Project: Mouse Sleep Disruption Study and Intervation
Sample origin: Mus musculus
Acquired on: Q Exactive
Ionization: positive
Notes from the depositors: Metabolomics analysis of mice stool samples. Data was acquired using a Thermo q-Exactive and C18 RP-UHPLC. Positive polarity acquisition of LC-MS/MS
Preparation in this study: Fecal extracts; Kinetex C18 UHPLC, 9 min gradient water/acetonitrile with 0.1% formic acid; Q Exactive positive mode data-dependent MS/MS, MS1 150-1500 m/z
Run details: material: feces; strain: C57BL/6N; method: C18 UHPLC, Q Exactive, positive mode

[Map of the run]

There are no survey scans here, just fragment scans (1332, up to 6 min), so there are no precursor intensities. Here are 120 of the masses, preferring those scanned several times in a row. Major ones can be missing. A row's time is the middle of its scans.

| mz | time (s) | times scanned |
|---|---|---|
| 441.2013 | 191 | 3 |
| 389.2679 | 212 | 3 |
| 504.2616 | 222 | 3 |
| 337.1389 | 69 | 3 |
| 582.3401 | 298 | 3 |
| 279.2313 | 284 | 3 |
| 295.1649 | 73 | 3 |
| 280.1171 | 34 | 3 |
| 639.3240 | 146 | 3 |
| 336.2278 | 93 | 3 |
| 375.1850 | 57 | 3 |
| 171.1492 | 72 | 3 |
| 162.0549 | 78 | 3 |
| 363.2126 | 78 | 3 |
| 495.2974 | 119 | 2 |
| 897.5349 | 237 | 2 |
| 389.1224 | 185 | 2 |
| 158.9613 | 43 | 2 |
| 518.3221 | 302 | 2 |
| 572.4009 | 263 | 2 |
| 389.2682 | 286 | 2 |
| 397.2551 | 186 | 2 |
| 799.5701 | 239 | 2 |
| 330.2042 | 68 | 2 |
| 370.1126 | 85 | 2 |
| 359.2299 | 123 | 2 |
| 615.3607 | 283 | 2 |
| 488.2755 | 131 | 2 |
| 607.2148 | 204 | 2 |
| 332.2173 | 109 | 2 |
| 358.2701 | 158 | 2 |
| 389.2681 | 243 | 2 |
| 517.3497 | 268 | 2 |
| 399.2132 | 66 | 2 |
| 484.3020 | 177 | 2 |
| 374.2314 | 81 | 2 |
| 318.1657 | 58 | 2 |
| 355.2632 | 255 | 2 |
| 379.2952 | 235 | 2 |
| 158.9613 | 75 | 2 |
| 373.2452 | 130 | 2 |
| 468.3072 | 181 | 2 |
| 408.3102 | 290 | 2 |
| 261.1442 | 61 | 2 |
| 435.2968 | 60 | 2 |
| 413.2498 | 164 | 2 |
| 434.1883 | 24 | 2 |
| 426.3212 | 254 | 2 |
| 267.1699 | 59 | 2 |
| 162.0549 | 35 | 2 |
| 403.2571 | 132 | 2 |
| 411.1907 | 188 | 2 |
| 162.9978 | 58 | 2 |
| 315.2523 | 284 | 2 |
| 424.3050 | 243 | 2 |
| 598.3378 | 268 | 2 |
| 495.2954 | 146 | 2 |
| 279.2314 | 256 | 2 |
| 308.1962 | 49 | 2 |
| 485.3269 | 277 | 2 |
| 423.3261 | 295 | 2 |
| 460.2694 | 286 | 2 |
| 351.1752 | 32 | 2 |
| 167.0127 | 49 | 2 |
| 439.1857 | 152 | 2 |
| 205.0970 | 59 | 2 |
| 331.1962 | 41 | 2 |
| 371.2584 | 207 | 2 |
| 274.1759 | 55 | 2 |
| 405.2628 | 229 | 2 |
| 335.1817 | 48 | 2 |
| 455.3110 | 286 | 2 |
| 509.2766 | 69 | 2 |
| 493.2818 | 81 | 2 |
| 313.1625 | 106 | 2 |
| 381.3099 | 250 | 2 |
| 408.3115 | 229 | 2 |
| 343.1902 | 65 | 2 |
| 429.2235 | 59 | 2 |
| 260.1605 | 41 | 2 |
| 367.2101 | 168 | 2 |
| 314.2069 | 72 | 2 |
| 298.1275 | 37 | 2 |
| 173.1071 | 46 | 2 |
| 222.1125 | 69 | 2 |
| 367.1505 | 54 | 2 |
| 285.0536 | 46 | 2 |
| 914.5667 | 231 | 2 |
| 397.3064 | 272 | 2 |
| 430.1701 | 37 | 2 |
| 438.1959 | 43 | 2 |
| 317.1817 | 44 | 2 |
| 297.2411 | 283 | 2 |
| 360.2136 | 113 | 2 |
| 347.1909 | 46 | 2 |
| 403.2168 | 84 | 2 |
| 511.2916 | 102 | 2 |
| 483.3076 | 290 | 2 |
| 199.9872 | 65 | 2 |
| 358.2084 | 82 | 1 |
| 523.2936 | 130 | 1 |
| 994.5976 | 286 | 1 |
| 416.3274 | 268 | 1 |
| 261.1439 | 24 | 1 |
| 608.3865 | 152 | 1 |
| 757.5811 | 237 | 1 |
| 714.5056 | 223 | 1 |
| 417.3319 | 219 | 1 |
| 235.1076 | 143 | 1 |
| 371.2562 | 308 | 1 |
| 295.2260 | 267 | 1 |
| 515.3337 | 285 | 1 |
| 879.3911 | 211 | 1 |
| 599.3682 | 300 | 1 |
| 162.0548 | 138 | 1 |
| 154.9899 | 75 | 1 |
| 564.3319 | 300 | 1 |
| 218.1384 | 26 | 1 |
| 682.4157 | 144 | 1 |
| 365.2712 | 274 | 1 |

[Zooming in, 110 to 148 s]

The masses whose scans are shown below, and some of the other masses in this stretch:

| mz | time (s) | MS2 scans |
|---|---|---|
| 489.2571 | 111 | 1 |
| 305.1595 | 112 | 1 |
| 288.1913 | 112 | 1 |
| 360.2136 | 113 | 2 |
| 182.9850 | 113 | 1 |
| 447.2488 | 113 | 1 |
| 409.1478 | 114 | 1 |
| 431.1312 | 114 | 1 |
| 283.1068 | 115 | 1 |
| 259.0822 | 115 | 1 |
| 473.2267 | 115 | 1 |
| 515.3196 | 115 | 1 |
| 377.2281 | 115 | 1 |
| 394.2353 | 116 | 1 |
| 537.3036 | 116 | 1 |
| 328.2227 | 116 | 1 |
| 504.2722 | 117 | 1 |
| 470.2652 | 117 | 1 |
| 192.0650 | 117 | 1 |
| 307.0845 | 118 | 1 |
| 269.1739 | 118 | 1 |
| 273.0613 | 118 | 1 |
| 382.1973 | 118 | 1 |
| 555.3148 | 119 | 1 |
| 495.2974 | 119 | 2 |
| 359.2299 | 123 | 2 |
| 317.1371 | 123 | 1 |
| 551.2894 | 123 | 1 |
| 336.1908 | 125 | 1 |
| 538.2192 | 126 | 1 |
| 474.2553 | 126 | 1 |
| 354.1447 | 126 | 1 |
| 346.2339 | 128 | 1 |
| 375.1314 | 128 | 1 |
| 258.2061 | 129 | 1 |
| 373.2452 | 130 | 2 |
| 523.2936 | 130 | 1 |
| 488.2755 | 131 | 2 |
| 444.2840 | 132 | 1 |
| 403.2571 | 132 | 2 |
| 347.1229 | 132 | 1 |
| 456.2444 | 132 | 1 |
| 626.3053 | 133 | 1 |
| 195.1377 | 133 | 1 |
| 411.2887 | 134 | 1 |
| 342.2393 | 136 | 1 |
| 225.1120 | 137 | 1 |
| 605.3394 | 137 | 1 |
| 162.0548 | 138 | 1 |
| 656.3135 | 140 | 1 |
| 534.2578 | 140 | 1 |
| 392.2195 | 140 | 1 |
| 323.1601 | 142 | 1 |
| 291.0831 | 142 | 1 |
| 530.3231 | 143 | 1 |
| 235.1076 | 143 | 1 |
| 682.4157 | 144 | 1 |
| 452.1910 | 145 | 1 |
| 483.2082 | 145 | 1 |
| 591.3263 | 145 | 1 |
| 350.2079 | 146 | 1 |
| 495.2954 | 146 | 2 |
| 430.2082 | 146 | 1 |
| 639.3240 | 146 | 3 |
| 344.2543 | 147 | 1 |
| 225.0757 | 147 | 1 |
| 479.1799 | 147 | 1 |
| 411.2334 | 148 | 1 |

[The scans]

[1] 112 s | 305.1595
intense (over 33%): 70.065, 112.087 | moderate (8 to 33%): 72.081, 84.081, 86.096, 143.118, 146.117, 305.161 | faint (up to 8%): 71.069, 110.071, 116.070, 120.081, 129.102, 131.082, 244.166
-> Candidate ion formulas, none certain: C15H21N4O3+, score 0.18. Small ions: 120.081 C8H10N+, 86.096 C5H12N+, 84.081 C5H10N+, 72.081 C4H10N+, 70.065 C4H8N+.

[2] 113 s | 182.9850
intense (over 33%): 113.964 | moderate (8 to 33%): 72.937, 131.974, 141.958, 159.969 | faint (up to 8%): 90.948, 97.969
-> Reads as inorganic or metal-containing ion.

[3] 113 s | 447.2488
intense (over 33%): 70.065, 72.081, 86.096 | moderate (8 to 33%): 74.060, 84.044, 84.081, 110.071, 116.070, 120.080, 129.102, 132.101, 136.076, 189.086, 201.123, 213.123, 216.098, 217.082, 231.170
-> Candidate ion formulas, none certain: C24H35N2O6+, score 0.20. Small ions: 120.080 C8H10N+, 116.070 C5H10NO2+, 86.096 C5H12N+, 84.081 C5H10N+, 84.044 C4H6NO+, 74.060 C3H8NO+, 72.081 C4H10N+, 70.065 C4H8N+.

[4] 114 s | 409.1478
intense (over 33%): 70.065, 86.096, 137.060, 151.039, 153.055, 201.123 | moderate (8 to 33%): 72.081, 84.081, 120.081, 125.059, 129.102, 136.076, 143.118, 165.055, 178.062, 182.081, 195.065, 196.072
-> Small ions: 120.081 C8H10N+, 86.096 C5H12N+, 84.081 C5H10N+, 72.081 C4H10N+, 70.065 C4H8N+.

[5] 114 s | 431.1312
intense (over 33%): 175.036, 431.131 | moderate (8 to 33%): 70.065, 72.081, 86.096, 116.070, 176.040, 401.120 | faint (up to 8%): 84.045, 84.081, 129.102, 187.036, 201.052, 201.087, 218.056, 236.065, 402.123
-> Precursor loses CH2O to 401.120. Small ions: 116.070 C5H10NO2+, 86.096 C5H12N+, 84.081 C5H10N+, 72.081 C4H10N+, 70.065 C4H8N+.

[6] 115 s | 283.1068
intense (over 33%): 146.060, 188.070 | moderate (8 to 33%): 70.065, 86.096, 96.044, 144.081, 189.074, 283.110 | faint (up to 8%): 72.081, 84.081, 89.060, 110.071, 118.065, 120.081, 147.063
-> Composition C16H15N2O3+; not identified further. This scan alone may not settle the call.
Peak formulas, by exact mass: 283.110 C16H15N2O3+ precursor; 188.070 C11H10NO2+; 146.060 C9H8NO+; 144.081 C10H10N+; 120.081 C8H10N+; 118.065 C8H8N+; 96.044 C5H6NO+; 70.065 C4H8N+
Structure candidates for C16H15N2O3 [M]+, most likely first: O=C(O)C(Cc1c[nH]c2ccccc12)[n+]1cccc(O)c1 (in silico) 18%; none of these 82%

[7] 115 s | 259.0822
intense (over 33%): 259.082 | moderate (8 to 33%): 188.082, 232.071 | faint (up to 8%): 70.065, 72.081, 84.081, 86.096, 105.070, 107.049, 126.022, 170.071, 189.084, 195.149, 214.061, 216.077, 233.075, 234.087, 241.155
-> C12H11N4O3+; most likely C12H10N4O3 as [M+H]+. No structure assigned. Likely class: Pteridines and derivatives.
Peak formulas, by exact mass: 259.082 C12H11N4O3+ precursor; 232.071 C11H10N3O3+; 216.077 C11H10N3O2+; 214.061 C11H8N3O2+; 188.082 C10H10N3O+; 170.071 C10H8N3+; 107.049 C7H7O+; 105.070 C8H9+
Structure candidates for C12H10N4O3 [M+H]+, most likely first: 11-hydroxylumichrome, Cc1cc2nc3[nH]c(=O)[nH]c(=O)c3nc2cc1CO 17%; 8-methoxy-7-methyl-1H-benzo[g]pteridine-2,4-dione, COc1cc2nc3[nH]c(=O)[nH]c(=O)c3nc2cc1C 4%; 8-(hydroxymethyl)-7-methyl-1H-benzo[g]pteridine-2,4-dione, Cc1cc2nc3c(=O)[nH]c(=O)nc-3[nH]c2cc1CO (in silico) 3%; none of these 76%

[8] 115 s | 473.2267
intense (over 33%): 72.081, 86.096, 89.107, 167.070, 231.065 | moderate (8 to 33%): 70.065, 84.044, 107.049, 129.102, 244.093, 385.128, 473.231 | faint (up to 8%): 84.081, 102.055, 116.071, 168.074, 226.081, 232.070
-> C20H33N4O9+; most likely C20H32N4O9 as [M+H]+. No structure assigned. This scan alone may not settle the call.
Peak formulas, by exact mass: 244.093 C9H14N3O5+; 226.081 C9H12N3O4+; 167.070 C9H11O3+; 129.102 C6H13N2O+; 116.071 C5H10NO2+; 107.049 C7H7O+; 102.055 C4H8NO2+; 89.107 C4H13N2+; 86.096 C5H12N+; 84.081 C5H10N+; 84.044 C4H6NO+; 72.081 C4H10N+; 70.065 C4H8N+

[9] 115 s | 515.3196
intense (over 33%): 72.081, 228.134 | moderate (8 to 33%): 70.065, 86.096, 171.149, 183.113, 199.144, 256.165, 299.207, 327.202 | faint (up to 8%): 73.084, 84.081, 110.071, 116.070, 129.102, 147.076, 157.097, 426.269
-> C23H43N6O7+; most likely C23H42N6O7 as [M+H]+. No structure assigned. Likely class: Carboxylic acids and derivatives.
Peak formulas, by exact mass: 426.269 C20H36N5O5+; 327.202 C15H27N4O4+; 299.207 C14H27N4O3+; 256.165 C12H22N3O3+; 228.134 C10H18N3O3+; 199.144 C10H19N2O2+; 183.113 C9H15N2O2+; 171.149 C9H19N2O+; 157.097 C7H13N2O2+; 147.076 C5H11N2O3+; 129.102 C6H13N2O+; 116.070 C5H10NO2+; 110.071 C5H8N3+; 86.096 C5H12N+; 84.081 C5H10N+; 72.081 C4H10N+; 70.065 C4H8N+
Structure candidates for C23H42N6O7 [M+H]+, most likely first: CC(NC(=O)C(NC(=O)C(C)NC(=O)CNC(=O)C(NC(=O)C(N)C(C)C)C(C)C)C(C)C)C(=O)O (in silico) 13%; none of these 87%

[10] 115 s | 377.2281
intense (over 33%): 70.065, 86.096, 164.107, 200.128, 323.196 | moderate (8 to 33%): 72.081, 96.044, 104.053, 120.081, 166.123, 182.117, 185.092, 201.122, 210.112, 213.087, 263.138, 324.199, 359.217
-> C17H33N2O7+; most likely C17H32N2O7 as [M+H]+. No structure assigned.
Peak formulas, by exact mass: 359.217 C17H31N2O6+; 323.196 C17H27N2O4+; 263.138 C14H19N2O3+; 200.128 C10H18NO3+; 185.092 C8H13N2O3+; 182.117 C10H16NO2+; 166.123 C10H16NO+; 164.107 C10H14NO+; 120.081 C8H10N+; 96.044 C5H6NO+; 86.096 C5H12N+; 72.081 C4H10N+; 70.065 C4H8N+

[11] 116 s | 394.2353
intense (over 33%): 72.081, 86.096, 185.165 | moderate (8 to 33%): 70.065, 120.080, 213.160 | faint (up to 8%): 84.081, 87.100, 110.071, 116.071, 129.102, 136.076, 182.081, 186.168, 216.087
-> C20H32N3O5+; most likely C20H31N3O5 as [M+H]+. No structure assigned. Likely class: Polypeptides.
Peak formulas, by exact mass: 216.087 C9H14NO5+; 213.160 C11H21N2O2+; 185.165 C10H21N2O+; 182.081 C9H12NO3+; 136.076 C8H10NO+; 129.102 C6H13N2O+; 120.080 C8H10N+; 116.071 C5H10NO2+; 110.071 C5H8N3+; 86.096 C5H12N+; 84.081 C5H10N+; 72.081 C4H10N+; 70.065 C4H8N+
Structure candidates for C20H31N3O5 [M+H]+, most likely first: Ile-Val-Tyr, CCC(C)C(N)C(=O)NC(C(=O)NC(Cc1ccc(O)cc1)C(=O)O)C(C)C 6%; Val-Ile-Tyr, CCC(C)C(NC(=O)C(N)C(C)C)C(=O)NC(Cc1ccc(O)cc1)C(=O)O 5%; none of these 89%

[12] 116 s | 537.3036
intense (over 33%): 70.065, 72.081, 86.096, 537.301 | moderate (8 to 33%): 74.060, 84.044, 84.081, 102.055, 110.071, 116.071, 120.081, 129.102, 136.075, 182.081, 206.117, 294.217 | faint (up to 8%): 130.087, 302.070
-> Elutes with scan 9, and together they fit one molecule, C23H42N6O7, as [M+H]+ there and [M+Na]+ here. From this scan alone: Small ions: 130.087 C6H12NO2+, 120.081 C8H10N+, 116.071 C5H10NO2+, 102.055 C4H8NO2+, 86.096 C5H12N+, 84.081 C5H10N+, 84.044 C4H6NO+, 74.060 C3H8NO+, 72.081 C4H10N+, 70.065 C4H8N+.

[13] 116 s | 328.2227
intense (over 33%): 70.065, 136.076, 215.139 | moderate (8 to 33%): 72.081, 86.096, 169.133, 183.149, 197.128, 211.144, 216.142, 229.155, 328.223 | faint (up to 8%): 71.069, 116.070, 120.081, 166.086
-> [M+H]+ of C16H29N3O4; a weak lead is Ile-Pro-Val, CCC(C)C(N)C(=O)N1CCCC1C(=O)NC(C(=O)O)C(C)C or something close to it.
Peak formulas, by exact mass: 328.223 C16H30N3O4+ precursor; 229.155 C11H21N2O3+; 215.139 C10H19N2O3+; 211.144 C11H19N2O2+; 197.128 C10H17N2O2+; 183.149 C10H19N2O+; 169.133 C9H17N2O+; 166.086 C9H12NO2+; 136.076 C8H10NO+; 120.081 C8H10N+; 116.070 C5H10NO2+; 86.096 C5H12N+; 72.081 C4H10N+; 70.065 C4H8N+

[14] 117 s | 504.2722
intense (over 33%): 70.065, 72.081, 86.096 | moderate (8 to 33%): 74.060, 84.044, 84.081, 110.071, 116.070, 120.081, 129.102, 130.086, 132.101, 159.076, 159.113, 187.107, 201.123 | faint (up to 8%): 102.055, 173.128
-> Small ions: 159.076 C6H11N2O3+, 120.081 C8H10N+, 116.070 C5H10NO2+, 102.055 C4H8NO2+, 86.096 C5H12N+, 84.081 C5H10N+, 84.044 C4H6NO+, 74.060 C3H8NO+, 72.081 C4H10N+, 70.065 C4H8N+.

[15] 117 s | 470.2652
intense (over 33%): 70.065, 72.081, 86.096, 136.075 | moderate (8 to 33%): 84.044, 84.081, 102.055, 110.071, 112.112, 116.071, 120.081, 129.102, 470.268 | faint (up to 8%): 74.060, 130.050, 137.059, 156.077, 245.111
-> Small ions: 130.050 C5H8NO3+, 120.081 C8H10N+, 116.071 C5H10NO2+, 112.112 C7H14N+, 102.055 C4H8NO2+, 86.096 C5H12N+, 84.081 C5H10N+, 84.044 C4H6NO+, 74.060 C3H8NO+, 72.081 C4H10N+, 70.065 C4H8N+.

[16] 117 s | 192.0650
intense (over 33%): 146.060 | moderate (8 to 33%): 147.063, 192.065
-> [M+H]+ of C10H9NO3; best candidate, uncertain: 5-hydroxyindole-3-acetic acid, O=C(O)Cc1c[nH]c2ccc(O)cc12. Likely class: Indoles and derivatives.
Peak formulas, by exact mass: 192.065 C10H10NO3+ precursor; 146.060 C9H8NO+
Structure candidates for C10H9NO3 [M+H]+, most likely first: 5-hydroxyindole-3-acetic acid, O=C(O)Cc1c[nH]c2ccc(O)cc12 56%; (2-oxo-2,3-dihydro-1H-indol-3-yl)acetic acid, O=C(O)CC1C(O)=Nc2ccccc21 7%; none of these 37%

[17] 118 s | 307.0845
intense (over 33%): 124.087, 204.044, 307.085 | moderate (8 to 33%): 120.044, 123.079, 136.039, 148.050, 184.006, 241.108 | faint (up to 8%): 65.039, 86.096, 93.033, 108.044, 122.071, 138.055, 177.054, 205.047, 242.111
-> Likely Cc1cc(C)nc(NS(=O)(=O)c2ccc(NC=O)cc2)n1 (C13H14N4O3S, [M+H]+). Likely class: Benzene and substituted derivatives.
Peak formulas, by exact mass: 307.085 C13H15N4O3S+ precursor; 241.108 C13H13N4O+; 204.044 C6H10N3O3S+; 184.006 C7H6NO3S+ (piece *S(=O)(=O)c1ccc(NC=O)cc1); 177.054 C10H9O3+; 148.050 C7H6N3O+; 138.055 C7H8NO2+; 136.039 C7H6NO2+; 124.087 C6H10N3+ (piece *Nc1nc(C)cc(C)n1); 123.079 C6H9N3+•; 122.071 C6H8N3+ (piece *Nc1nc(C)cc(C)n1); 120.044 C7H6NO+ (piece *c1ccc(NC=O)cc1); 108.044 C6H6NO+; 93.033 C6H5O+; 65.039 C5H5+
Structure candidates for C13H14N4O3S [M+H]+, most likely first: Cc1cc(C)nc(NS(=O)(=O)c2ccc(NC=O)cc2)n1 73%; none of these 27%

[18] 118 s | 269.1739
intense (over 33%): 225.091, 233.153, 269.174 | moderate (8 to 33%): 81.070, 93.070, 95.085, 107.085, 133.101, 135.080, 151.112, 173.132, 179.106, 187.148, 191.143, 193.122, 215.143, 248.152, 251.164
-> Precursor loses H2O to 251.164, 2 H2O to 233.153, 3 H2O to 215.143. Small ions: 133.101 C10H13+, 107.085 C8H11+, 95.085 C7H11+, 93.070 C7H9+, 81.070 C6H9+.

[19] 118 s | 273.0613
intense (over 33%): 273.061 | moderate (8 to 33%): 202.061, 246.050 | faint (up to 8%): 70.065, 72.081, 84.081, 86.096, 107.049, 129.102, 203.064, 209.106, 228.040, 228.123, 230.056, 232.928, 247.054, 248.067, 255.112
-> C12H9N4O4+; most likely C12H8N4O4 as [M+H]+. No structure assigned. Likely class: Pteridines and derivatives. This scan alone may not settle the call.
Peak formulas, by exact mass: 273.061 C12H9N4O4+ precursor; 246.050 C11H8N3O4+; 230.056 C11H8N3O3+; 228.040 C11H6N3O3+; 202.061 C10H8N3O2+
Structure candidates for C12H8N4O4 [M+H]+, most likely first: 5-methyl-[1,3]benzodioxolo[5,6-g]pteridine-7,9-dione, Cn1c2nc(=O)[nH]c(=O)c-2nc2cc3c(cc21)OCO3 9%; 7-methyl-2,4-dioxo-1H-benzo[g]pteridine-8-carboxylic acid, Cc1cc2nc3c(=O)[nH]c(=O)[nH]c3nc2cc1C(=O)O 6%; 8-methyl-2,4-dioxo-1H-benzo[g]pteridine-7-carboxylic acid, Cc1cc2nc3[nH]c(=O)[nH]c(=O)c3nc2cc1C(=O)O 6%; none of these 79%

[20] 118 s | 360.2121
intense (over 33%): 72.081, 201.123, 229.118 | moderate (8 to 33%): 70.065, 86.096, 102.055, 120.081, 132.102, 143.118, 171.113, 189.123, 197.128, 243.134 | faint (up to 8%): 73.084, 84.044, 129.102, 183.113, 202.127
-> C16H30N3O6+; most likely C16H29N3O6 as [M+H]+. No structure assigned.
Peak formulas, by exact mass: 243.134 C11H19N2O4+; 229.118 C10H17N2O4+; 201.123 C9H17N2O3+; 197.128 C10H17N2O2+; 189.123 C8H17N2O3+; 183.113 C9H15N2O2+; 171.113 C8H15N2O2+; 143.118 C7H15N2O+; 132.102 C6H14NO2+; 129.102 C6H13N2O+; 120.081 C8H10N+; 102.055 C4H8NO2+; 86.096 C5H12N+; 84.044 C4H6NO+; 72.081 C4H10N+; 70.065 C4H8N+
Structure candidates for C16H29N3O6 [M+H]+, most likely first: Val-Glu-Ile, CCC(C)C(NC(=O)C(CCC(=O)O)NC(=O)C(N)C(C)C)C(=O)O 7%; Glu-Val-Ile, CCC(C)C(NC(=O)C(NC(=O)C(N)CCC(=O)O)C(C)C)C(=O)O 3%; none of these 90%

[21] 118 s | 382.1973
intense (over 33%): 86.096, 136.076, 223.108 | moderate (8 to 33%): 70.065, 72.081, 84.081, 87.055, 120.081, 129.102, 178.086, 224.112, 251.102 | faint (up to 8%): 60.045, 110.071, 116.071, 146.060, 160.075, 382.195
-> [M+H]+ of C18H27N3O6; a weak lead is Ser-Tyr-Ile, CCC(C)C(NC(=O)C(Cc1ccc(O)cc1)NC(=O)C(N)CO)C(=O)O or something close to it. Likely class: Polypeptides.
Peak formulas, by exact mass: 382.195 C18H28N3O6+ precursor; 251.102 C12H15N2O4+; 223.108 C11H15N2O3+; 178.086 C10H12NO2+; 160.075 C10H10NO+; 146.060 C9H8NO+; 136.076 C8H10NO+; 129.102 C6H13N2O+; 120.081 C8H10N+; 116.071 C5H10NO2+; 110.071 C5H8N3+; 87.055 C3H7N2O+; 86.096 C5H12N+; 84.081 C5H10N+; 72.081 C4H10N+; 70.065 C4H8N+; 60.045 C2H6NO+
Structure candidates for C18H27N3O6 [M+H]+, most likely first: Ser-Tyr-Ile, CCC(C)C(NC(=O)C(Cc1ccc(O)cc1)NC(=O)C(N)CO)C(=O)O 17%; Ser-Tyr-Leu, CC(C)CC(NC(=O)C(Cc1ccc(O)cc1)NC(=O)C(N)CO)C(=O)O 13%; none of these 70%

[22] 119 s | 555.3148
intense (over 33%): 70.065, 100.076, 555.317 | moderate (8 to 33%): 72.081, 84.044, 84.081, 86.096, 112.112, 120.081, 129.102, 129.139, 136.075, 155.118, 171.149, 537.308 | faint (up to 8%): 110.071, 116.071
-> C30H43N4O6+; most likely C30H42N4O6 as [M+H]+. No structure assigned. This scan alone may not settle the call.
Peak formulas, by exact mass: 555.317 C30H43N4O6+ precursor; 537.308 C30H41N4O5+; 171.149 C9H19N2O+; 155.118 C8H15N2O+; 136.075 C8H10NO+; 129.139 C7H17N2+; 129.102 C6H13N2O+; 120.081 C8H10N+; 116.071 C5H10NO2+; 112.112 C7H14N+; 110.071 C5H8N3+; 100.076 C5H10NO+; 86.096 C5H12N+; 84.081 C5H10N+; 84.044 C4H6NO+; 72.081 C4H10N+; 70.065 C4H8N+

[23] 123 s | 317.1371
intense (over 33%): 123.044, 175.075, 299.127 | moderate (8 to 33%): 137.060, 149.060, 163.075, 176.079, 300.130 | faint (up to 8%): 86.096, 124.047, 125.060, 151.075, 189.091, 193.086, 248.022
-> Composition C18H21O5+; not identified further.
Peak formulas, by exact mass: 299.127 C18H19O4+; 193.086 C11H13O3+; 189.091 C12H13O2+; 175.075 C11H11O2+; 163.075 C10H11O2+; 151.075 C9H11O2+; 149.060 C9H9O2+; 137.060 C8H9O2+; 125.060 C7H9O2+; 123.044 C7H7O2+

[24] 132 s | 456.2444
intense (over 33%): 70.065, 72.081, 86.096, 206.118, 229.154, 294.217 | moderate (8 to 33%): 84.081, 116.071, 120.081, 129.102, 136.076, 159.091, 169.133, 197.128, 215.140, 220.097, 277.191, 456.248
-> C25H34N3O5+; most likely C25H33N3O5 as [M+H]+. No structure assigned.
Peak formulas, by exact mass: 456.248 C25H34N3O5+ precursor; 294.217 C16H28N3O2+; 277.191 C16H25N2O2+; 229.154 C11H21N2O3+; 220.097 C12H14NO3+; 215.140 C10H19N2O3+; 206.118 C12H16NO2+; 197.128 C10H17N2O2+; 169.133 C9H17N2O+; 159.091 C10H11N2+; 136.076 C8H10NO+; 129.102 C6H13N2O+; 120.081 C8H10N+; 116.071 C5H10NO2+; 86.096 C5H12N+; 84.081 C5H10N+; 72.081 C4H10N+; 70.065 C4H8N+
Structure candidates for C25H33N3O5 [M+H]+, most likely first: O=C(C=Cc1ccc(O)c(O)c1)NCCCNCCCCNC(=O)CCc1ccc(O)cc1 (in silico) 6%; NCCCCN(CCCNC(=O)CCc1ccc(O)cc1)C(=O)C=Cc1ccc(O)c(O)c1 (in silico) 4%; none of these 90%

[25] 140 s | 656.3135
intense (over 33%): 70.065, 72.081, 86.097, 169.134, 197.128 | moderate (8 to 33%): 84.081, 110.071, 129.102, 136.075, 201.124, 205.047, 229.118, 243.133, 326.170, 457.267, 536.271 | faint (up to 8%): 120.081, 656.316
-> Small ions: 120.081 C8H10N+, 86.097 C5H12N+, 84.081 C5H10N+, 72.081 C4H10N+, 70.065 C4H8N+.

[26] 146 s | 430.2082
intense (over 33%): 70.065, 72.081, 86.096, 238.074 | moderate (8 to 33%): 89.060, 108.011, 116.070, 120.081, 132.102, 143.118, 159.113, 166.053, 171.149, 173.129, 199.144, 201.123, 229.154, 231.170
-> Small ions: 120.081 C8H10N+, 116.070 C5H10NO2+, 89.060 C4H9O2+, 86.096 C5H12N+, 72.081 C4H10N+, 70.065 C4H8N+.

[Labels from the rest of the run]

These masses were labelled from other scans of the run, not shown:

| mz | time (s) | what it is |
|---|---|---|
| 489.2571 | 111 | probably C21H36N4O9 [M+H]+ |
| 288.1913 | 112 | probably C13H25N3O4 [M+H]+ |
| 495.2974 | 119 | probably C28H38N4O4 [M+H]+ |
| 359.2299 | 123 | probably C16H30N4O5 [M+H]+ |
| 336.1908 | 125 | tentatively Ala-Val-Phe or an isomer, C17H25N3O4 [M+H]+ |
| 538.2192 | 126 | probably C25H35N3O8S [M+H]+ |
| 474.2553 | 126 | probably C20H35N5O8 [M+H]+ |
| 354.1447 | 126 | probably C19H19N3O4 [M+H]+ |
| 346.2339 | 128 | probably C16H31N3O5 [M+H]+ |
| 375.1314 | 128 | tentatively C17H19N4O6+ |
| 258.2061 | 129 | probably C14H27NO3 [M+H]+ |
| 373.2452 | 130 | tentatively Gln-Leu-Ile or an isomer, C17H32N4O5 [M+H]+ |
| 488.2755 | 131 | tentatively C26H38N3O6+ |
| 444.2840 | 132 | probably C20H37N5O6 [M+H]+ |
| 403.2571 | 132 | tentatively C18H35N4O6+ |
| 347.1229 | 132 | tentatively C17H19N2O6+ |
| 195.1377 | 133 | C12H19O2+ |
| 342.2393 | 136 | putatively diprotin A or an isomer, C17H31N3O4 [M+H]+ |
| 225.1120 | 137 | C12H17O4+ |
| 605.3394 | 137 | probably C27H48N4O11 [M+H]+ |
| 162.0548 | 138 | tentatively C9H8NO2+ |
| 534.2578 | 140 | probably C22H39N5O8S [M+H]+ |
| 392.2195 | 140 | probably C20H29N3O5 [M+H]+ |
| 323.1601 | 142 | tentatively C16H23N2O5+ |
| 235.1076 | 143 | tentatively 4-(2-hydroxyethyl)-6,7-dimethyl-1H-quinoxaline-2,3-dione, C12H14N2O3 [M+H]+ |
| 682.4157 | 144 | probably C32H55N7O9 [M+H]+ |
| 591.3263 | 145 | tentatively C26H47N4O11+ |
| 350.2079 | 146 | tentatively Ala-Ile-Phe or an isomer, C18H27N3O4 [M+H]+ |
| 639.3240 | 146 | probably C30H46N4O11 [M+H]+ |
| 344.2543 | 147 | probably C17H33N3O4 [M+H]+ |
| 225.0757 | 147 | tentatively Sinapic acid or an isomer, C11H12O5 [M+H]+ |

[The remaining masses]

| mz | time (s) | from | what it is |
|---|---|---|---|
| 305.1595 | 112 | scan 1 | unknown |
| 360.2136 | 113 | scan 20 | probably C16H29N3O6 [M+H]+ |
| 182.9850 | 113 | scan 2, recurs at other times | probably an inorganic or metal-containing ion (perhaps background, or a peak's tail) |
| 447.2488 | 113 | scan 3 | unknown |
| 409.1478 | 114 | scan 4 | unknown |
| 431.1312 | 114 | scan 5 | unknown |
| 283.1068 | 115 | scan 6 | probably C16H15N2O3+ |
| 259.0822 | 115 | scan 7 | probably C12H10N4O3 [M+H]+ |
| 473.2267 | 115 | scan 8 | probably C20H32N4O9 [M+H]+ |
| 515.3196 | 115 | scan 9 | probably C23H42N6O7 [M+H]+ |
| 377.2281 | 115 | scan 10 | probably C17H32N2O7 [M+H]+ |
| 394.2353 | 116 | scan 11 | probably C20H31N3O5 [M+H]+ |
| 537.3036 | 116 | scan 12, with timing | probably [M+Na]+ of the molecule that gives 515.3196 (C23H42N6O7) |
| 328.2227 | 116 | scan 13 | tentatively Ile-Pro-Val or an isomer, C16H29N3O4 [M+H]+ |
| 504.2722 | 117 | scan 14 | unknown |
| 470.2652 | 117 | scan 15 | unknown |
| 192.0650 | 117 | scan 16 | tentatively 5-hydroxyindole-3-acetic acid, C10H9NO3 [M+H]+ |
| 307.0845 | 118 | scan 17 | likely Cc1cc(C)nc(NS(=O)(=O)c2ccc(NC=O)cc2)n1, C13H14N4O3S [M+H]+ |
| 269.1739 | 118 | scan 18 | unknown |
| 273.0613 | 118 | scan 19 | probably C12H8N4O4 [M+H]+ |
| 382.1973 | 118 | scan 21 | tentatively Ser-Tyr-Ile or an isomer, C18H27N3O6 [M+H]+ |
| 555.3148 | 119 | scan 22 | probably C30H42N4O6 [M+H]+ |
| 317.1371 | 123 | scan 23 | C18H21O5+ |
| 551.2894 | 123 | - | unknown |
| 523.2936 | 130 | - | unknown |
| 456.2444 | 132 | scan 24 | probably C25H33N3O5 [M+H]+ |
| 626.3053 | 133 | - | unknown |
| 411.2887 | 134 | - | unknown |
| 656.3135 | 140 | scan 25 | unknown |
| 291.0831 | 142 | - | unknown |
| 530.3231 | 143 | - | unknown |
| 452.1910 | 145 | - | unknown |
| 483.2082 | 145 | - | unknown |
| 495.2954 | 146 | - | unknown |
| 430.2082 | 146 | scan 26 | unknown |
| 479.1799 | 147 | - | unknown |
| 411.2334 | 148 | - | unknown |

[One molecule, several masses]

- At 115 s, 2 masses probably come from one molecule, C23H42N6O7: 515.3196 [M+H]+ and 537.3036 [M+Na]+.